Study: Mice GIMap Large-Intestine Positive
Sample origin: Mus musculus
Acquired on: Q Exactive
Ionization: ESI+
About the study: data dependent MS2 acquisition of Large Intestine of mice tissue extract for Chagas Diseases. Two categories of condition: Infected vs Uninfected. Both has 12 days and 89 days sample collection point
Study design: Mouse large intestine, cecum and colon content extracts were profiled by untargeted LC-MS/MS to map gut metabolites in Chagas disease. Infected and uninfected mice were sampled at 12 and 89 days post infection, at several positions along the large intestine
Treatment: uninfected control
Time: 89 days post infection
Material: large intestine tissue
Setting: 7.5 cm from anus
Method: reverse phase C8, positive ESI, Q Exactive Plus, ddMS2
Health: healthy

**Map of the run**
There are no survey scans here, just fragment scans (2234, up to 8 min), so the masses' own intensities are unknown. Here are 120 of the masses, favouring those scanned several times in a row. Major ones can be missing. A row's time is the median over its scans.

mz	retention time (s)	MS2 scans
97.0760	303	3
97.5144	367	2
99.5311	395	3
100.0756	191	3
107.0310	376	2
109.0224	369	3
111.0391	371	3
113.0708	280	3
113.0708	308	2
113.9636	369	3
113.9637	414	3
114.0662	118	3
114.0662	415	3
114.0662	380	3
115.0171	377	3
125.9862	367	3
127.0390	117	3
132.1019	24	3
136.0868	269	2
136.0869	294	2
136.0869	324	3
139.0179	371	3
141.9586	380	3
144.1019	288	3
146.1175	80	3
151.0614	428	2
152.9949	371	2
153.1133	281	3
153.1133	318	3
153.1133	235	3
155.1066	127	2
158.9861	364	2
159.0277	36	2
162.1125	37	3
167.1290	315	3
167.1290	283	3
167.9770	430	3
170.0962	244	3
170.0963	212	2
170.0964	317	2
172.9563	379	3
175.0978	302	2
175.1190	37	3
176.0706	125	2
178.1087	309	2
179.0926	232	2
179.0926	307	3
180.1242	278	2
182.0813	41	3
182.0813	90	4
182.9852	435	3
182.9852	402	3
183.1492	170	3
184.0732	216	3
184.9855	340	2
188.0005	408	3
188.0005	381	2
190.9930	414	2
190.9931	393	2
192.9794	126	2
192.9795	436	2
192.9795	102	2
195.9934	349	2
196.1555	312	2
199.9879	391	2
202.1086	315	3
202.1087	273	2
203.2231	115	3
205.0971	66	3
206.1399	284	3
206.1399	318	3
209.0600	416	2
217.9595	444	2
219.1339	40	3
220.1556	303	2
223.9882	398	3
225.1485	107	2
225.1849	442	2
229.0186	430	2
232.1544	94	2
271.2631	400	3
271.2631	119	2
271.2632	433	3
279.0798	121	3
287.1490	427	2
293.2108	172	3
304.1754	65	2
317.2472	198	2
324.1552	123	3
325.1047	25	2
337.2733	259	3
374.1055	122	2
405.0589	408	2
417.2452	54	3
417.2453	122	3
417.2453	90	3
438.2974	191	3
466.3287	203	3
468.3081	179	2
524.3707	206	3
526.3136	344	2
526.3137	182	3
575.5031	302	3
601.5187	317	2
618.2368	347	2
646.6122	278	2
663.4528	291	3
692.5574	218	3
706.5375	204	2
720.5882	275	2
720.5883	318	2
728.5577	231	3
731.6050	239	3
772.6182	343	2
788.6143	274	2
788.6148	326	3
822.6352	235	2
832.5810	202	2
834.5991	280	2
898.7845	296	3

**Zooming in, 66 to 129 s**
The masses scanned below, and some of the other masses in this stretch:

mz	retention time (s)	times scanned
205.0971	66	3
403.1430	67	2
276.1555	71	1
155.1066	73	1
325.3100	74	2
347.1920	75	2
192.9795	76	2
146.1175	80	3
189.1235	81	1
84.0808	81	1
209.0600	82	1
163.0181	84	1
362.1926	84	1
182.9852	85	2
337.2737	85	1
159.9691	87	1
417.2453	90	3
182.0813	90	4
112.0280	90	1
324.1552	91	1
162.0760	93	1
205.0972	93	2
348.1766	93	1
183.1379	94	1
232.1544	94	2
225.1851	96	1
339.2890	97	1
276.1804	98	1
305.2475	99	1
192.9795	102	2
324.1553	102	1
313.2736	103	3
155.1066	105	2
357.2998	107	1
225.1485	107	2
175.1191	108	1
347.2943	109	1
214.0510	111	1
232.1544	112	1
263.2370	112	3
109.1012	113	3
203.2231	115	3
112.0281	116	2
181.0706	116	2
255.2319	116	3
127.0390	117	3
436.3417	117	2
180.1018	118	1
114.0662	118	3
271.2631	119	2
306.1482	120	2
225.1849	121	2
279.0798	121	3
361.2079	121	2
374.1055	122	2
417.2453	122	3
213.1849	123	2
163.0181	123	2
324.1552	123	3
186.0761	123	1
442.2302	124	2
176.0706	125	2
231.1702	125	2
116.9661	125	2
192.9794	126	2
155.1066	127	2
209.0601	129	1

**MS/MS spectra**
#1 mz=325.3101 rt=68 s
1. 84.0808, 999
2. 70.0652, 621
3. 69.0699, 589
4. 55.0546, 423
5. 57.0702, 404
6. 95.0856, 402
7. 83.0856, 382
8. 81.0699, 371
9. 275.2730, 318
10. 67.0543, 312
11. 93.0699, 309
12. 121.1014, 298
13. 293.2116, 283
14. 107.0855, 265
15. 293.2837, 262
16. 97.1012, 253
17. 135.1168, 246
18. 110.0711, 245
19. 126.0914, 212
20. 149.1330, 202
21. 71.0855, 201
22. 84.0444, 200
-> Precursor loses CH4O to 293.2837. By mass alone: 121.1014 C9H13+, 110.0711 C5H8N3+, 107.0855 C8H11+, 97.1012 C7H13+, 95.0856 C7H11+, 93.0699 C7H9+, 84.0808 C5H10N+, 84.0444 C4H6NO+, 83.0856 C6H11+, 81.0699 C6H9+, 71.0855 C5H11+, 70.0652 C4H8N+, 69.0699 C5H9+, 67.0543 C5H7+, 57.0702 C4H9+, 55.0546 C4H7+. Possible markers: 110.0711 (histidine immonium), 84.0808 (lysine or pipecolate immonium), 84.0444 (glutamate or glutamine fragment).

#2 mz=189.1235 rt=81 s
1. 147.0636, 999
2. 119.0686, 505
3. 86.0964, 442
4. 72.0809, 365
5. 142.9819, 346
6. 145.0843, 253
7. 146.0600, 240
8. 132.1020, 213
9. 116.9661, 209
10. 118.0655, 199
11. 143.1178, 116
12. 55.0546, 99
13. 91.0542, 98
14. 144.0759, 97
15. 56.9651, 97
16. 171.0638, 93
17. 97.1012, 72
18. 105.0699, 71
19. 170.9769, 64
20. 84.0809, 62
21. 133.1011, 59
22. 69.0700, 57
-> The ion is C8H17N2O3+. Some main peaks are unassigned, so the spectrum may be mixed.

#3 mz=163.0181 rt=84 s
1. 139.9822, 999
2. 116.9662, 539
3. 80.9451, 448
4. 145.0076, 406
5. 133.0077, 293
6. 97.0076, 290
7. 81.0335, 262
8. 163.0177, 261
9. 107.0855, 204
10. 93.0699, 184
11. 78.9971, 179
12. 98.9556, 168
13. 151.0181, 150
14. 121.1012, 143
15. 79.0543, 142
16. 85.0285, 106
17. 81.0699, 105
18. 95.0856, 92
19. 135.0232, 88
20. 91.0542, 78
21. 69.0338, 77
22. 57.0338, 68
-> Precursor loses H2O to 145.0076, CH2O to 133.0077. By mass alone: 85.0285 C4H5O2+, 69.0338 C4H5O+, 57.0338 C3H5O+.

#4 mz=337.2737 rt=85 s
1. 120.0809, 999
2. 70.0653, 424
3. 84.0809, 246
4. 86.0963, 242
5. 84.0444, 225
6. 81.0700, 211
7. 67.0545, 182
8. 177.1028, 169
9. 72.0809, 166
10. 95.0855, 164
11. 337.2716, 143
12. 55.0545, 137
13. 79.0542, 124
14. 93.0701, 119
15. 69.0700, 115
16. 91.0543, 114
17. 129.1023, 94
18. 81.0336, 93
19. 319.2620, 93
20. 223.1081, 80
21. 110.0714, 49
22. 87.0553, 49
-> By mass alone: 129.1023 C6H13N2O+, 120.0809 C8H10N+, 95.0855 C7H11+, 93.0701 C7H9+, 91.0543 C7H7+, 86.0963 C5H12N+, 84.0809 C5H10N+, 84.0444 C4H6NO+, 81.0700 C6H9+, 81.0336 C5H5O+, 79.0542 C6H7+, 72.0809 C4H10N+, 70.0653 C4H8N+, 69.0700 C5H9+, 67.0545 C5H7+, 55.0545 C4H7+. Possible markers: 120.0809 (phenylalanine immonium), 86.0963 (leucine or isoleucine immonium), 84.0809 (lysine or pipecolate immonium).

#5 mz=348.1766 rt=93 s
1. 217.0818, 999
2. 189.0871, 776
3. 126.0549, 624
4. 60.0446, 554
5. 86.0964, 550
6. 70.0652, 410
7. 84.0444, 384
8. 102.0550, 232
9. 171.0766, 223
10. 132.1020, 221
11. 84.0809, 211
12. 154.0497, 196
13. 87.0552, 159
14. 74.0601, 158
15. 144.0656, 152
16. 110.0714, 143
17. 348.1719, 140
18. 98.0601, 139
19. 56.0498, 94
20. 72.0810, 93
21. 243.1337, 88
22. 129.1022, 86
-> Tentatively Ser-Glu-Ile, CCC(C)C(NC(=O)C(CCC(=O)O)NC(=O)C(N)CO)C(=O)O or a related isomer (C14H25N3O7, [M+H]+). (p = 0.51).
Assigned peaks: 243.1337 C11H19N2O4+; 217.0818 C8H13N2O5+; 189.0871 C7H13N2O4+; 171.0766 C7H11N2O3+; 154.0497 C7H8NO3+; 144.0656 C6H10NO3+; 132.1020 C6H14NO2+; 129.1022 C6H13N2O+; 126.0549 C6H8NO2+; 110.0714 C5H8N3+; 102.0550 C4H8NO2+; 98.0601 C5H8NO+; 87.0552 C3H7N2O+; 86.0964 C5H12N+; 84.0809 C5H10N+; 84.0444 C4H6NO+; 74.0601 C3H8NO+; 72.0810 C4H10N+; 70.0652 C4H8N+; 60.0446 C2H6NO+; 56.0498 C3H6N+
Chance of each structure for C14H25N3O7 [M+H]+: Ser-Glu-Ile, CCC(C)C(NC(=O)C(CCC(=O)O)NC(=O)C(N)CO)C(=O)O, p=12%; Ser-Glu-Leu, CC(C)CC(NC(=O)C(CCC(=O)O)NC(=O)C(N)CO)C(=O)O, p=12%; not listed, p=76%

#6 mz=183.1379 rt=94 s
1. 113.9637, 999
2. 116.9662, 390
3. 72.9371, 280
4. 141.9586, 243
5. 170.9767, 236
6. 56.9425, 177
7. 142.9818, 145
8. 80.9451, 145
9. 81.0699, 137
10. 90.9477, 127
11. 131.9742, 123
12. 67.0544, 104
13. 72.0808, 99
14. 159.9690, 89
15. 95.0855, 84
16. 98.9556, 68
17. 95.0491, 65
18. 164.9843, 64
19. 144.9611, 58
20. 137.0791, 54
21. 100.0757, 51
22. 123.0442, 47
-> Best ion formula, uncertain: C11H19O2+. This ion alone may not settle the call. Some main peaks are unassigned, so the spectrum may be mixed.

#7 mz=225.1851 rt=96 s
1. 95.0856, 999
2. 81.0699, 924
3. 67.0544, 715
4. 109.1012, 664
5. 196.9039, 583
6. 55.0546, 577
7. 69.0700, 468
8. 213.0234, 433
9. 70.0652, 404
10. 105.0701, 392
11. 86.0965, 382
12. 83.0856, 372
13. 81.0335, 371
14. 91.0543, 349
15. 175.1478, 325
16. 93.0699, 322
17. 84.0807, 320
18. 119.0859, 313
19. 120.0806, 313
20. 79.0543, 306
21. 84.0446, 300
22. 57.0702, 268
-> By mass alone: 109.1012 C8H13+, 95.0856 C7H11+, 93.0699 C7H9+, 83.0856 C6H11+, 81.0699 C6H9+, 81.0335 C5H5O+, 79.0543 C6H7+, 69.0700 C5H9+, 67.0544 C5H7+, 57.0702 C4H9+, 55.0546 C4H7+.

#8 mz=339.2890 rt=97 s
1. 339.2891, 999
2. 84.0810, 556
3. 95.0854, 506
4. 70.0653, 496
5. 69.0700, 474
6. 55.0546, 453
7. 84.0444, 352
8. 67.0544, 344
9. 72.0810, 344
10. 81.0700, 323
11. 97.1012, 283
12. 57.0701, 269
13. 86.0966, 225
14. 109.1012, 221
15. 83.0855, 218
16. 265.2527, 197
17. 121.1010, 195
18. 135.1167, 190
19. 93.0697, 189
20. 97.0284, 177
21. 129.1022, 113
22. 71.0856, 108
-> By mass alone: 135.1167 C10H15+, 129.1022 C6H13N2O+, 121.1010 C9H13+, 109.1012 C8H13+, 97.1012 C7H13+, 97.0284 C5H5O2+, 95.0854 C7H11+, 93.0697 C7H9+, 86.0966 C5H12N+, 84.0810 C5H10N+, 84.0444 C4H6NO+, 83.0855 C6H11+, 81.0700 C6H9+, 72.0810 C4H10N+, 71.0856 C5H11+, 70.0653 C4H8N+, 69.0700 C5H9+, 67.0544 C5H7+, 57.0701 C4H9+, 55.0546 C4H7+. Possible markers: 86.0966 (leucine or isoleucine immonium), 84.0810 (lysine or pipecolate immonium), 84.0444 (glutamate or glutamine fragment).

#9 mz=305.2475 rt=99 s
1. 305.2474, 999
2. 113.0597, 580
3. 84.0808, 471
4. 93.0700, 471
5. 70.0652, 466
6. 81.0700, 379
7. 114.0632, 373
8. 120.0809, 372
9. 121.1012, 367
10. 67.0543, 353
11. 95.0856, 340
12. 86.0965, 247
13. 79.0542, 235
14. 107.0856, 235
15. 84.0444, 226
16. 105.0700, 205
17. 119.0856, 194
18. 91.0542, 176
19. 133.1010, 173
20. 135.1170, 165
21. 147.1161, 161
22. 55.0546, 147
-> By mass alone: 135.1170 C10H15+, 133.1010 C10H13+, 121.1012 C9H13+, 119.0856 C9H11+, 113.0597 C6H9O2+, 107.0856 C8H11+, 105.0700 C8H9+, 95.0856 C7H11+, 93.0700 C7H9+, 91.0542 C7H7+, 86.0965 C5H12N+, 84.0808 C5H10N+, 84.0444 C4H6NO+, 81.0700 C6H9+, 79.0542 C6H7+, 70.0652 C4H8N+, 67.0543 C5H7+, 55.0546 C4H7+. Possible markers: 91.0542 (benzyl or tropylium), 86.0965 (leucine or isoleucine immonium), 84.0808 (lysine or pipecolate immonium).

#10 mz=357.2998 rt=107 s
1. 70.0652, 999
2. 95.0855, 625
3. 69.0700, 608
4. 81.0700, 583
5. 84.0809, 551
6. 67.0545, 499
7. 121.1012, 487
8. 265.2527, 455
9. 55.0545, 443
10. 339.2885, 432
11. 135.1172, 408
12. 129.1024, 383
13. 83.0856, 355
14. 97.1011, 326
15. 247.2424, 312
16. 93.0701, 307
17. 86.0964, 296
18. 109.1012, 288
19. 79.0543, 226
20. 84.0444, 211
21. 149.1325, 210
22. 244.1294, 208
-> Precursor loses H2O to 339.2885. By mass alone: 149.1325 C11H17+, 135.1172 C10H15+, 129.1024 C6H13N2O+, 121.1012 C9H13+, 109.1012 C8H13+, 97.1011 C7H13+, 95.0855 C7H11+, 93.0701 C7H9+, 86.0964 C5H12N+, 84.0809 C5H10N+, 84.0444 C4H6NO+, 83.0856 C6H11+, 81.0700 C6H9+, 79.0543 C6H7+, 70.0652 C4H8N+, 69.0700 C5H9+, 67.0545 C5H7+, 55.0545 C4H7+. Possible markers: 86.0964 (leucine or isoleucine immonium), 84.0809 (lysine or pipecolate immonium), 84.0444 (glutamate or glutamine fragment).

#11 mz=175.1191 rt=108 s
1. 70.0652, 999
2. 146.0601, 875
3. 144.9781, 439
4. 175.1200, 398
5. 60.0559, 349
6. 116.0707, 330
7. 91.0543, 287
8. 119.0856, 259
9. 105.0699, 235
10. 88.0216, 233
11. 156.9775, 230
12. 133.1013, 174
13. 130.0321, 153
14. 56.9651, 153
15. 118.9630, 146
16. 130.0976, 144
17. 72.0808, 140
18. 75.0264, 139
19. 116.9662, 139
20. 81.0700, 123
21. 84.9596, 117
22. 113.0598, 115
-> C6H15N4O2+; most likely C6H14N4O2 as [M+H]+. No structure assigned. Some main peaks are unassigned, so the spectrum may be mixed.

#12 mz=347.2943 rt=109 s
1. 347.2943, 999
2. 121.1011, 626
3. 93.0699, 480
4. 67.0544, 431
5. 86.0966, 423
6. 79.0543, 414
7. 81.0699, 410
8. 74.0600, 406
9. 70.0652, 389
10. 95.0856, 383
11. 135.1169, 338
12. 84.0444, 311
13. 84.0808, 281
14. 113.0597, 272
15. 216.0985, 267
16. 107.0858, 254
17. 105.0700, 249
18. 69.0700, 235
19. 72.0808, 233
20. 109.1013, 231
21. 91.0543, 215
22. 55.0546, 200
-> By mass alone: 135.1169 C10H15+, 121.1011 C9H13+, 113.0597 C6H9O2+, 109.1013 C8H13+, 107.0858 C8H11+, 105.0700 C8H9+, 95.0856 C7H11+, 93.0699 C7H9+, 91.0543 C7H7+, 86.0966 C5H12N+, 84.0808 C5H10N+, 84.0444 C4H6NO+, 81.0699 C6H9+, 79.0543 C6H7+, 74.0600 C3H8NO+, 72.0808 C4H10N+, 70.0652 C4H8N+, 69.0700 C5H9+, 67.0544 C5H7+, 55.0546 C4H7+. Possible markers: 91.0543 (benzyl or tropylium), 86.0966 (leucine or isoleucine immonium), 84.0808 (lysine or pipecolate immonium).

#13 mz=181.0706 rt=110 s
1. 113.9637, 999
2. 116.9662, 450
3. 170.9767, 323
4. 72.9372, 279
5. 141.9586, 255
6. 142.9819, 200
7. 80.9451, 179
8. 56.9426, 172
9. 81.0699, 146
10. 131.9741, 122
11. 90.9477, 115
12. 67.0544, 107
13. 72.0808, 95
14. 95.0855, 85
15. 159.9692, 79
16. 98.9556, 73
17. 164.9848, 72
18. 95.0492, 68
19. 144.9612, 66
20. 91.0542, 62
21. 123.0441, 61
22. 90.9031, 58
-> The ion is C6H13O6+. This scan alone may not settle the call. Some main peaks are unassigned, so the spectrum may be mixed.

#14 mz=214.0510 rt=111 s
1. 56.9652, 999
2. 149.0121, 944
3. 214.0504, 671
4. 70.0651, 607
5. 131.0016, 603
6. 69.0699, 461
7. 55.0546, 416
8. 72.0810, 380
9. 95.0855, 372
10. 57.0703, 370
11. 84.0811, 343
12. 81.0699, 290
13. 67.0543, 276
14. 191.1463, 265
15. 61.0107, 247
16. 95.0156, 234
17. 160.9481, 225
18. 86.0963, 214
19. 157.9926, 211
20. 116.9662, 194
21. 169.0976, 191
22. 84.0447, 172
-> The ion is C7H13NNaO3S+. (p = 0.91). Class: Carboxylic acids and derivatives. This ion alone may not settle the call.
Assigned peaks: 214.0504 C7H13NNaO3S+ precursor; 95.0855 C7H11+; 95.0156 C2H7O2S+; 86.0963 C5H12N+; 84.0811 C5H10N+; 84.0447 C4H6NO+; 81.0699 C6H9+; 72.0810 C4H10N+; 70.0651 C4H8N+; 69.0699 C5H9+; 67.0543 C5H7+; 61.0107 C2H5S+; 57.0703 C4H9+; 55.0546 C4H7+

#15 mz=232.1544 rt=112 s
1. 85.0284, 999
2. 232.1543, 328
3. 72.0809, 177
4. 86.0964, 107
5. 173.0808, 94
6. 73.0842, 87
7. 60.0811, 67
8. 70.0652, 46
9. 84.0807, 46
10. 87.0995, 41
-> CAR 4:0, C11H21NO4, [M+H]+; acylcarnitine by its class-specific fragments. Branching and the place of the chain on the backbone are not determined.
Assigned peaks: 232.1543 C11H22NO4+ precursor; 173.0808 C8H13O4+ (loss of C3H9N); 86.0964 C5H12N+; 85.0284 C4H5O2+; 84.0807 C5H10N+; 72.0809 C4H10N+; 70.0652 C4H8N+; 60.0811 C3H10N+

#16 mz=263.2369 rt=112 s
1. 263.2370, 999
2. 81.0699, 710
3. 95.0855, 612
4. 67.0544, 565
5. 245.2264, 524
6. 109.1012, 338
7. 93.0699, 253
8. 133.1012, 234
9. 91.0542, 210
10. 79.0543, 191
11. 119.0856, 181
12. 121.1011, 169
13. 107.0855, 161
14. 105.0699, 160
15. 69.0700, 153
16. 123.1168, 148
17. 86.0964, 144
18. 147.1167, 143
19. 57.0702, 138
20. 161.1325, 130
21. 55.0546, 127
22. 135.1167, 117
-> Formula only (level 4): ion C18H31O+; adduct uncertain.
Assigned peaks: 263.2370 C18H31O+ precursor; 245.2264 C18H29+ (loss of H2O); 161.1325 C12H17+; 147.1167 C11H15+; 135.1167 C10H15+; 133.1012 C10H13+; 123.1168 C9H15+; 121.1011 C9H13+; 119.0856 C9H11+; 109.1012 C8H13+; 107.0855 C8H11+; 105.0699 C8H9+; 95.0855 C7H11+; 93.0699 C7H9+; 91.0542 C7H7+; 81.0699 C6H9+; 79.0543 C6H7+; 69.0700 C5H9+; 67.0544 C5H7+; 57.0702 C4H9+; 55.0546 C4H7+

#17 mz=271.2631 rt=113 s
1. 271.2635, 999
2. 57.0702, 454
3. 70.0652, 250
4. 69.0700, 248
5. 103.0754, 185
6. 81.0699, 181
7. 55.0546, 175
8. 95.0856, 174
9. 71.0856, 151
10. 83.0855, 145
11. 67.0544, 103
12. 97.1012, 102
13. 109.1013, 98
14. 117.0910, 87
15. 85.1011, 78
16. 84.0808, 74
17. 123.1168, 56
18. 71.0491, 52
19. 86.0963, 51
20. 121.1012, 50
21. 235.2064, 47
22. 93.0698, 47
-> By mass alone: 117.0910 C6H13O2+, 103.0754 C5H11O2+, 97.1012 C7H13+, 85.1011 C6H13+, 83.0855 C6H11+, 71.0856 C5H11+, 71.0491 C4H7O+, 70.0652 C4H8N+, 69.0700 C5H9+, 67.0544 C5H7+, 57.0702 C4H9+, 55.0546 C4H7+. Possible markers: 70.0652 (proline immonium).

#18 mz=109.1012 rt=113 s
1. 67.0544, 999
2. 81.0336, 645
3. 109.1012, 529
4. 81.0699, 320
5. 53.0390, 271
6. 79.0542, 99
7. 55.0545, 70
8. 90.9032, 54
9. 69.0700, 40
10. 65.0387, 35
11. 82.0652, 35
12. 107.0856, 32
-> The ion is C8H13+. (p = 1.00).
Assigned peaks: 109.1012 C8H13+ precursor; 81.0699 C6H9+ (loss of C2H4); 79.0542 C6H7+ (loss of C2H6); 69.0700 C5H9+ (loss of C3H4); 67.0544 C5H7+ (loss of C3H6); 55.0545 C4H7+ (loss of C4H6); 53.0390 C4H5+ (loss of C4H8)

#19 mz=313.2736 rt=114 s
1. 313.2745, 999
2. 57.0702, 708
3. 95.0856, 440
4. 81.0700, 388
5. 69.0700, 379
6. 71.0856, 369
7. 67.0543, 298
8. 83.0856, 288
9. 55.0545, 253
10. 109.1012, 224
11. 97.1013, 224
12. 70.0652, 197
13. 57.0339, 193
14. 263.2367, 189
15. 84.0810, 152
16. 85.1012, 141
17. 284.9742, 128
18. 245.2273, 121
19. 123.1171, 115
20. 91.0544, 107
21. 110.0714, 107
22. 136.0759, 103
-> Formula only (level 4): ion C19H37O3+; adduct uncertain.
Assigned peaks: 313.2745 C19H37O3+ precursor; 263.2367 C18H31O+; 245.2273 C18H29+; 123.1171 C9H15+; 109.1012 C8H13+; 97.1013 C7H13+; 95.0856 C7H11+; 91.0544 C7H7+; 85.1012 C6H13+; 83.0856 C6H11+; 81.0700 C6H9+; 71.0856 C5H11+; 69.0700 C5H9+; 67.0543 C5H7+; 57.0702 C4H9+; 57.0339 C3H5O+; 55.0545 C4H7+

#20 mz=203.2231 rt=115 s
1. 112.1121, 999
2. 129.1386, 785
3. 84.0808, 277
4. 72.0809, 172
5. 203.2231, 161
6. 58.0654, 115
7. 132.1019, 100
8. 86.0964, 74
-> Level 2: Spermine | C10H26N4 | [M+H]+ | C(N)CCNCCCCNCCCN. (Organic nitrogen compounds / Organonitrogen compounds).
Assigned peaks: 203.2231 C10H27N4+ precursor; 129.1386 C7H17N2+ (piece *CCCCNCCCN); 84.0808 C5H10N+; 72.0809 C4H10N+; 58.0654 C3H8N+

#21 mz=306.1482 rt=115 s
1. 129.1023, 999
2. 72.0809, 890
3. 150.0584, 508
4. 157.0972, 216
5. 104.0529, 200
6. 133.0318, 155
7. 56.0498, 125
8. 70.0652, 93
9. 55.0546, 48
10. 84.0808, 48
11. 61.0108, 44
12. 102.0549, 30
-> C12H24N3O4S+; most likely C12H23N3O4S as [M+H]+. No structure assigned. (p = 1.00). Class: Carboxylic acids and derivatives.
Assigned peaks: 157.0972 C7H13N2O2+; 150.0584 C5H12NO2S+; 133.0318 C5H9O2S+; 129.1023 C6H13N2O+; 104.0529 C4H10NS+; 84.0808 C5H10N+; 72.0809 C4H10N+; 70.0652 C4H8N+; 61.0108 C2H5S+; 56.0498 C3H6N+; 55.0546 C4H7+
Chance of each structure for C12H23N3O4S [M+H]+: Val-Gly-Met, CSCCC(NC(=O)CNC(=O)C(N)C(C)C)C(=O)O, p=23%; Gly-Val-Met, CSCCC(NC(=O)C(NC(=O)CN)C(C)C)C(=O)O, p=10%; not listed, p=67%

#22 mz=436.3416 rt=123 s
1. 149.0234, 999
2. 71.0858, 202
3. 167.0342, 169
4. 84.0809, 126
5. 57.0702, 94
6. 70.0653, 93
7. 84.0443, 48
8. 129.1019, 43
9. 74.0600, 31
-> C26H46NO4+; most likely C26H42O4 as [M+NH4]+. No structure assigned. (p = 0.99). Class: Benzene and substituted derivatives.
Assigned peaks: 167.0342 C8H7O4+; 149.0234 C8H5O3+; 71.0858 C5H11+; 57.0702 C4H9+

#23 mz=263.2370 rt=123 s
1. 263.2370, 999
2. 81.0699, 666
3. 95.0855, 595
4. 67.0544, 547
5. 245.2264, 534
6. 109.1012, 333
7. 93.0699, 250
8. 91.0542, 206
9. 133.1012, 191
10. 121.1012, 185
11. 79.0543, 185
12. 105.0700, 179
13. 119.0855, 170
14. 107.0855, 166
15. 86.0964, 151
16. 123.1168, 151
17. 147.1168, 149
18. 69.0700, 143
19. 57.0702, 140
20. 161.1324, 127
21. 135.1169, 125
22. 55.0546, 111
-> The ion is best explained as C18H31O+.
Assigned peaks: 263.2370 C18H31O+ precursor; 245.2264 C18H29+ (loss of H2O); 161.1324 C12H17+; 147.1168 C11H15+; 135.1169 C10H15+; 133.1012 C10H13+; 123.1168 C9H15+; 121.1012 C9H13+; 119.0855 C9H11+; 109.1012 C8H13+; 107.0855 C8H11+; 105.0700 C8H9+; 95.0855 C7H11+; 93.0699 C7H9+; 91.0542 C7H7+; 81.0699 C6H9+; 79.0543 C6H7+; 69.0700 C5H9+; 67.0544 C5H7+; 57.0702 C4H9+; 55.0546 C4H7+

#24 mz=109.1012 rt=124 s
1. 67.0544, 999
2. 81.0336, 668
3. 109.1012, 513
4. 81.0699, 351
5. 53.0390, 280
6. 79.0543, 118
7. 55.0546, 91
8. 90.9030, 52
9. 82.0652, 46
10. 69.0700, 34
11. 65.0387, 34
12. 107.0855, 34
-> The ion is C8H13+. (p = 1.00).
Assigned peaks: 109.1012 C8H13+ precursor; 81.0699 C6H9+ (loss of C2H4); 79.0543 C6H7+ (loss of C2H6); 67.0544 C5H7+ (loss of C3H6); 55.0546 C4H7+ (loss of C4H6); 53.0390 C4H5+ (loss of C4H8)

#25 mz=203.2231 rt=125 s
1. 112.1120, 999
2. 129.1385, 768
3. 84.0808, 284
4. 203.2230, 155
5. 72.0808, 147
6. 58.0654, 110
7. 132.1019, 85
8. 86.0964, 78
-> Level 2: Spermine | C10H26N4 | [M+H]+ | C(CN)CNCCCCNCCCN Regioisomers cannot be ruled out by MS2. Belongs to Organic nitrogen compounds > Organonitrogen compounds.
Assigned peaks: 203.2230 C10H27N4+ precursor; 129.1385 C7H17N2+ (piece *CCCCNCCCN); 84.0808 C5H10N+; 72.0808 C4H10N+; 58.0654 C3H8N+

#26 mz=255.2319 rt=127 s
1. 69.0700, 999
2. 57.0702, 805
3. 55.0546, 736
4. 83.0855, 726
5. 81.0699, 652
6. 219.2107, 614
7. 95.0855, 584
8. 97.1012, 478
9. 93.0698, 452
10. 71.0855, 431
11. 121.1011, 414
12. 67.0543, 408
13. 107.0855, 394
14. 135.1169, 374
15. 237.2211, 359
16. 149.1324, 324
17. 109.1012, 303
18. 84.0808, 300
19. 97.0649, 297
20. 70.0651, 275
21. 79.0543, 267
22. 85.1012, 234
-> [M+H-H2O]+, C16H32O3, O=C(O)CCCCCCCCCCCCCCCO, 16-hydroxypalmitic acid [level 2] The spectrum does not place double bonds or branches. Belongs to Lipids and lipid-like molecules / Fatty Acyls.
Assigned peaks: 237.2211 C16H29O+ (loss of H2O); 219.2107 C16H27+ (loss of 2 H2O); 135.1169 C10H15+; 121.1011 C9H13+; 109.1012 C8H13+; 107.0855 C8H11+; 97.1012 C7H13+; 97.0649 C6H9O+; 95.0855 C7H11+; 93.0698 C7H9+; 85.1012 C6H13+; 83.0855 C6H11+; 81.0699 C6H9+; 79.0543 C6H7+; 71.0855 C5H11+; 69.0700 C5H9+; 67.0543 C5H7+; 57.0702 C4H9+; 55.0546 C4H7+

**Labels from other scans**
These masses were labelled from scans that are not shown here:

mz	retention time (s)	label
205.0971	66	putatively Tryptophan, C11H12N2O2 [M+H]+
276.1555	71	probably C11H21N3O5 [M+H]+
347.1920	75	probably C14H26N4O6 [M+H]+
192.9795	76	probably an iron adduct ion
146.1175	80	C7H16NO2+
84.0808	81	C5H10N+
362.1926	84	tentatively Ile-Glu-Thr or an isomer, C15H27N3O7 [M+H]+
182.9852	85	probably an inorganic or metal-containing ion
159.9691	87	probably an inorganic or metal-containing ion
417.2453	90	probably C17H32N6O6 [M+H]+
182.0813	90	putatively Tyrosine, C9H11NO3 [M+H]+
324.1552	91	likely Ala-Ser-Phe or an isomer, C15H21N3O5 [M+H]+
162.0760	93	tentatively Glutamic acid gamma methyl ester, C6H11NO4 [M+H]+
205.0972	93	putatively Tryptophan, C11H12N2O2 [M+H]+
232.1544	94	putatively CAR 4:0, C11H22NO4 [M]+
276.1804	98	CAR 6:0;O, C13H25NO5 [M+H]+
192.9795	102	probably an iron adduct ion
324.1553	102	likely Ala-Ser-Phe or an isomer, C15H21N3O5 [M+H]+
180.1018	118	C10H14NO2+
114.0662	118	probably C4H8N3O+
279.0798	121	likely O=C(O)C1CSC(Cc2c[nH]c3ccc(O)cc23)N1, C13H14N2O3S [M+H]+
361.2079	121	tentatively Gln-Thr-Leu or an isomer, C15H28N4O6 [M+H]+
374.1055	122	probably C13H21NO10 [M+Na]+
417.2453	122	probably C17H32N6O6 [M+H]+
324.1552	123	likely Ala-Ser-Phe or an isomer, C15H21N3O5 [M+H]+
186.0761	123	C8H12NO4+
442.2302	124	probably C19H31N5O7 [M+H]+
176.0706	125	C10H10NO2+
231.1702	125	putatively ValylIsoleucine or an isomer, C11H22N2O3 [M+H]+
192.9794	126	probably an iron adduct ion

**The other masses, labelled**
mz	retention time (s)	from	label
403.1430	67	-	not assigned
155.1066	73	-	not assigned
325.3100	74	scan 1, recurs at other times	not assigned (perhaps background, or a peak's tail)
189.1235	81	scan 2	probably C8H17N2O3+ (the spectrum may be mixed)
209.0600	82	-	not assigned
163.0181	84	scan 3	not assigned
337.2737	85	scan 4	not assigned
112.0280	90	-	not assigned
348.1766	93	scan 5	tentatively Ser-Glu-Ile or an isomer, C14H25N3O7 [M+H]+
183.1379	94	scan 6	tentatively C11H19O2+ (the spectrum may be mixed)
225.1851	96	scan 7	not assigned
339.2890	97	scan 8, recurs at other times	not assigned (perhaps background, or a peak's tail)
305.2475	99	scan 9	not assigned
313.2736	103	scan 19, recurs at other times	C19H37O3+ (perhaps background, or a peak's tail)
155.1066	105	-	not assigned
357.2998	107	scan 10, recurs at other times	not assigned (perhaps background, or a peak's tail)
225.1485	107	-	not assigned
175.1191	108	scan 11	probably C6H14N4O2 [M+H]+ (the spectrum may be mixed)
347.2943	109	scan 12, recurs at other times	not assigned (perhaps background, or a peak's tail)
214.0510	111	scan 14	probably C7H13NNaO3S+
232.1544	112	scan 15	CAR 4:0, C11H21NO4 [M+H]+
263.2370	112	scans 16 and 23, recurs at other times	C18H31O+ (perhaps background, or a peak's tail)
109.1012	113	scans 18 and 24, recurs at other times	C8H13+ (perhaps background, or a peak's tail)
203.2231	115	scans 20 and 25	putatively Spermine, C10H26N4 [M+H]+
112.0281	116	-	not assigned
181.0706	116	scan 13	probably C6H13O6+ (the spectrum may be mixed)
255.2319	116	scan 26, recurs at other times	putatively 16-hydroxypalmitic acid or an isomer, C16H32O3 [M+H-H2O]+ (perhaps background, or a peak's tail)
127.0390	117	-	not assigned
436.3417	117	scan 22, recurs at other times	probably C26H42O4 [M+NH4]+ (perhaps background, or a peak's tail)
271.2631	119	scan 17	not assigned
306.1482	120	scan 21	probably C12H23N3O4S [M+H]+
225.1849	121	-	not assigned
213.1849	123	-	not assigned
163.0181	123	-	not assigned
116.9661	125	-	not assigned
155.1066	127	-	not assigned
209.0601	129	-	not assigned